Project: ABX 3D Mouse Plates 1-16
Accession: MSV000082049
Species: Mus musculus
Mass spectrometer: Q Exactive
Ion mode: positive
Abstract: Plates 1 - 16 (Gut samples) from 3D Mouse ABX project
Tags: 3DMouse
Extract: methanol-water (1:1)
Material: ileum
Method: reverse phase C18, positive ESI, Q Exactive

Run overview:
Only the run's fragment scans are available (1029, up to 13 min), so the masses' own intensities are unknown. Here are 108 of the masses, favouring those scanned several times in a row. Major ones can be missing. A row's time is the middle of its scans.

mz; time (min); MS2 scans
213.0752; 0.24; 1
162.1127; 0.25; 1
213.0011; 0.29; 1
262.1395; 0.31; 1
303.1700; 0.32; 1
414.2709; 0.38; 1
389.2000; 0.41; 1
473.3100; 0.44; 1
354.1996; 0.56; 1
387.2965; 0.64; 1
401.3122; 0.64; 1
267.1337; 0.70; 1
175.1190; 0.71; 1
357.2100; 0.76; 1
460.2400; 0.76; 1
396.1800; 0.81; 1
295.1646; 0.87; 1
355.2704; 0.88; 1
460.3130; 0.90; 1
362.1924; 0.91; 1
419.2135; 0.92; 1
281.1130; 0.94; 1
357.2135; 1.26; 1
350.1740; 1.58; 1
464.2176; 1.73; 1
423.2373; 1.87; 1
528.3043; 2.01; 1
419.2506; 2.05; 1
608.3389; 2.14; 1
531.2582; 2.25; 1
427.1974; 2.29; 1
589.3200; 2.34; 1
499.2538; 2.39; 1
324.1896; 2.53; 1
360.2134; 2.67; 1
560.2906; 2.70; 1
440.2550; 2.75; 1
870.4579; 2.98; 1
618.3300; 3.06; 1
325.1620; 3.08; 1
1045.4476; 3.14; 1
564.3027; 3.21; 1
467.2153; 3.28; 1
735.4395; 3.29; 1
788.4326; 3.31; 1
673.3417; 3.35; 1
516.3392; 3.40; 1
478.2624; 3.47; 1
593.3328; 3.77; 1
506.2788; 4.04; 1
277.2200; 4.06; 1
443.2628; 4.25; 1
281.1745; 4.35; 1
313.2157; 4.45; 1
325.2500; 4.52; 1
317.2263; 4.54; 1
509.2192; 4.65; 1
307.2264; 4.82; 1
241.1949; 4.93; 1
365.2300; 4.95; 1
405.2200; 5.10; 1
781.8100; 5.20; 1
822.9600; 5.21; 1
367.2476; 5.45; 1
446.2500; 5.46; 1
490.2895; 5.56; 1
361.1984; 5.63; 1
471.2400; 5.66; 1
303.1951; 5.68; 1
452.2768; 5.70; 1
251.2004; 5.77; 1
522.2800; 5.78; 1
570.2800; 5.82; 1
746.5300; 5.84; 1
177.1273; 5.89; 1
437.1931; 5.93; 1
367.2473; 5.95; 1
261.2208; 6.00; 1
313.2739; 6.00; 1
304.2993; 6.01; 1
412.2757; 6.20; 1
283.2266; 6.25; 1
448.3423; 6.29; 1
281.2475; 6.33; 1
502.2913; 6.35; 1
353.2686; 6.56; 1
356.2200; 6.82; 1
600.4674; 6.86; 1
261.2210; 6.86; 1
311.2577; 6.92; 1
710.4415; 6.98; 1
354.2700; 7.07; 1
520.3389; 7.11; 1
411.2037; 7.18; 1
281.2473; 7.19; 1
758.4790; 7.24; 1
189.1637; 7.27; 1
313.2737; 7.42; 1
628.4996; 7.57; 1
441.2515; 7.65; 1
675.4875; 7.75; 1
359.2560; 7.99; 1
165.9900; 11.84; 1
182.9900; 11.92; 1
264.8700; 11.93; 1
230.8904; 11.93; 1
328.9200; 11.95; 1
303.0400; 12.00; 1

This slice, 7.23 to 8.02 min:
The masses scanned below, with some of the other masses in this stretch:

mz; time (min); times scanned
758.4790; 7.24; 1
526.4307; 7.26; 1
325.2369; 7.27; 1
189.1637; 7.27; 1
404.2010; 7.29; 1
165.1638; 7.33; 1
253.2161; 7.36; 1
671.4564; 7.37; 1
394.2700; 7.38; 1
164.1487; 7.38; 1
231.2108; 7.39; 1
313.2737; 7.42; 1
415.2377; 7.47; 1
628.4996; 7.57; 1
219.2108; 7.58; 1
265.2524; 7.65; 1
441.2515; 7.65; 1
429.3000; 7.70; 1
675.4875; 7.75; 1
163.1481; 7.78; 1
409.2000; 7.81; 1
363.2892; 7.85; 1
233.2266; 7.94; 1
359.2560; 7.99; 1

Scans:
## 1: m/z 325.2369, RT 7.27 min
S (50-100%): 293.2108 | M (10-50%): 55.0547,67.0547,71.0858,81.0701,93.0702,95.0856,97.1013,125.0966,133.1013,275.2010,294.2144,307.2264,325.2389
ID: The ion is C19H33O4+.
Peak assignments:
55.0547 C4H7+
67.0547 C5H7+
71.0858 C5H11+
81.0701 C6H9+
93.0702 C7H9+
95.0856 C7H11+
97.1013 C7H13+
125.0966 C8H13O+
133.1013 C10H13+ (loss of C9H20O4)
275.2010 C18H27O2+
293.2108 C18H29O3+ (loss of CH4O)
307.2264 C19H31O3+ (loss of H2O)
325.2389 C19H33O4+ precursor

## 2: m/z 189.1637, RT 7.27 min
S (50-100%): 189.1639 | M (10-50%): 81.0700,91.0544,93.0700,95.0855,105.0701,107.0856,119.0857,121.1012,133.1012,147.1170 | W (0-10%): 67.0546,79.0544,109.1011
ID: The ion is C14H21+.
Peak assignments:
67.0546 C5H7+ (loss of C9H14)
79.0544 C6H7+ (loss of C8H14)
81.0700 C6H9+ (loss of C8H12)
91.0544 C7H7+ (loss of C7H14)
93.0700 C7H9+ (loss of C7H12)
95.0855 C7H11+ (loss of C7H10)
105.0701 C8H9+ (loss of C6H12)
107.0856 C8H11+ (loss of C6H10)
109.1011 C8H13+ (loss of C6H8)
119.0857 C9H11+ (loss of C5H10)
121.1012 C9H13+ (loss of C5H8)
133.1012 C10H13+ (loss of C4H8)
147.1170 C11H15+ (loss of C3H6)
189.1639 C14H21+ precursor

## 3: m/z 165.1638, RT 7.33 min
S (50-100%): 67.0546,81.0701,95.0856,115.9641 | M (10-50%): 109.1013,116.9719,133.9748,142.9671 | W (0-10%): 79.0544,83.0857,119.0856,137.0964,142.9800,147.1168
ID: The ion is C12H21+.
Peak assignments:
67.0546 C5H7+ (loss of C7H14)
79.0544 C6H7+ (loss of C6H14)
81.0701 C6H9+ (loss of C6H12)
83.0857 C6H11+ (loss of C6H10)
95.0856 C7H11+ (loss of C5H10)
109.1013 C8H13+ (loss of C4H8)

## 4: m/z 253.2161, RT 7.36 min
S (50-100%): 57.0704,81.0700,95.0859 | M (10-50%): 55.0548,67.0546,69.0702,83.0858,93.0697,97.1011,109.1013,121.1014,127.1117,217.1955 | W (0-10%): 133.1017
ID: The ion is C16H29O2+. Likely class: Fatty Acyls.
Peak assignments:
55.0548 C4H7+ (loss of C12H22O2)
57.0704 C4H9+ (loss of C12H20O2)
67.0546 C5H7+ (loss of C11H22O2)
69.0702 C5H9+ (loss of C11H20O2)
81.0700 C6H9+ (loss of C10H20O2)
83.0858 C6H11+ (loss of C10H18O2)
93.0697 C7H9+ (loss of C9H20O2)
95.0859 C7H11+ (loss of C9H18O2)
97.1011 C7H13+ (loss of C9H16O2)
109.1013 C8H13+ (loss of C8H16O2)
121.1014 C9H13+ (loss of C7H16O2)
127.1117 C8H15O+ (loss of C8H14O)
133.1017 C10H13+
217.1955 C16H25+ (loss of 2 H2O)

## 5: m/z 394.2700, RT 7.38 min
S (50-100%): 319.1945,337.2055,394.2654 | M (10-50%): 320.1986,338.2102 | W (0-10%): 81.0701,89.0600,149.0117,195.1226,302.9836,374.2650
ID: Low-mass fragments fit 89.0600 C4H9O2+, 81.0701 C6H9+.

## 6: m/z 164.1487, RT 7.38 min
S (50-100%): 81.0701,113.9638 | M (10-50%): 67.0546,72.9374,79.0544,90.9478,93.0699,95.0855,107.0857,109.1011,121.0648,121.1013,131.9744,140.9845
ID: Not annotated.

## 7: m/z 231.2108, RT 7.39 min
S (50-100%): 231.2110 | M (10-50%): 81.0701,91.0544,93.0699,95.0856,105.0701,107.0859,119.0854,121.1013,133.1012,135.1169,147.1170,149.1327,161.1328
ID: The ion is C17H27+.
Peak assignments:
81.0701 C6H9+ (loss of C11H18)
91.0544 C7H7+ (loss of C10H20)
93.0699 C7H9+ (loss of C10H18)
95.0856 C7H11+ (loss of C10H16)
105.0701 C8H9+ (loss of C9H18)
107.0859 C8H11+ (loss of C9H16)
119.0854 C9H11+ (loss of C8H16)
121.1013 C9H13+ (loss of C8H14)
133.1012 C10H13+ (loss of C7H14)
135.1169 C10H15+ (loss of C7H12)
147.1170 C11H15+ (loss of C6H12)
149.1327 C11H17+ (loss of C6H10)
161.1328 C12H17+ (loss of C5H10)
231.2110 C17H27+ precursor

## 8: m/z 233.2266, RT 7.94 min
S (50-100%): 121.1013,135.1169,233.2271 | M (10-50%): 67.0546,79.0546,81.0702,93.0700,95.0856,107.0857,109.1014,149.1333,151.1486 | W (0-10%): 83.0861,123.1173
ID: The ion is C17H29+.
Peak assignments:
67.0546 C5H7+ (loss of C12H22)
79.0546 C6H7+ (loss of C11H22)
81.0702 C6H9+ (loss of C11H20)
83.0861 C6H11+ (loss of C11H18)
93.0700 C7H9+ (loss of C10H20)
95.0856 C7H11+ (loss of C10H18)
107.0857 C8H11+ (loss of C9H18)
109.1014 C8H13+ (loss of C9H16)
121.1013 C9H13+ (loss of C8H16)
123.1173 C9H15+ (loss of C8H14)
135.1169 C10H15+ (loss of C7H14)
149.1333 C11H17+ (loss of C6H12)
151.1486 C11H19+ (loss of C6H10)
233.2271 C17H29+ precursor

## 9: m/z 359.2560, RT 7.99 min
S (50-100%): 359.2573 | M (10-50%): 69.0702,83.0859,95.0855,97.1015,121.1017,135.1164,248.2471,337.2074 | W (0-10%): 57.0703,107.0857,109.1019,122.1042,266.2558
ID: The ion is C21H36NaO3+. This ion alone may not settle the call.
Peak assignments:
57.0703 C4H9+
69.0702 C5H9+
83.0859 C6H11+
95.0855 C7H11+
97.1015 C7H13+
107.0857 C8H11+
109.1019 C8H13+
121.1017 C9H13+
135.1164 C10H15+
359.2573 C21H36NaO3+ precursor

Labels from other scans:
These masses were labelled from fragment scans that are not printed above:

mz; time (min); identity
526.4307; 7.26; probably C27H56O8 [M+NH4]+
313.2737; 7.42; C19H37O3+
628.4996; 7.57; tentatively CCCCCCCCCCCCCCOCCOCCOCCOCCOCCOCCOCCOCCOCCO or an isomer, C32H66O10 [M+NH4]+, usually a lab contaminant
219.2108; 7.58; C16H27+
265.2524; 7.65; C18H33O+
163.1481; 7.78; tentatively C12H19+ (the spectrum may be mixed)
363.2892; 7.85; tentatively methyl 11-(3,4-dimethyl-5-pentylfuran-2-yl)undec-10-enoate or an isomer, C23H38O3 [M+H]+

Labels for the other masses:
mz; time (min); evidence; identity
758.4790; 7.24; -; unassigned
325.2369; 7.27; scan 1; C19H33O4+
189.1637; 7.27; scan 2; C14H21+
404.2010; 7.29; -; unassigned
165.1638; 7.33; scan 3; C12H21+
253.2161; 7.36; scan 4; C16H29O2+
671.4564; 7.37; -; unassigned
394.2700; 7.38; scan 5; unassigned
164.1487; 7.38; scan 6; unassigned
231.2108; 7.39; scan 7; C17H27+
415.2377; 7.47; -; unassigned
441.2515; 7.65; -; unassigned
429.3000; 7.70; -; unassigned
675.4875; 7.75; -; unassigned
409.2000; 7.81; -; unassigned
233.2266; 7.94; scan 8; C17H29+
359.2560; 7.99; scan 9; probably C21H36NaO3+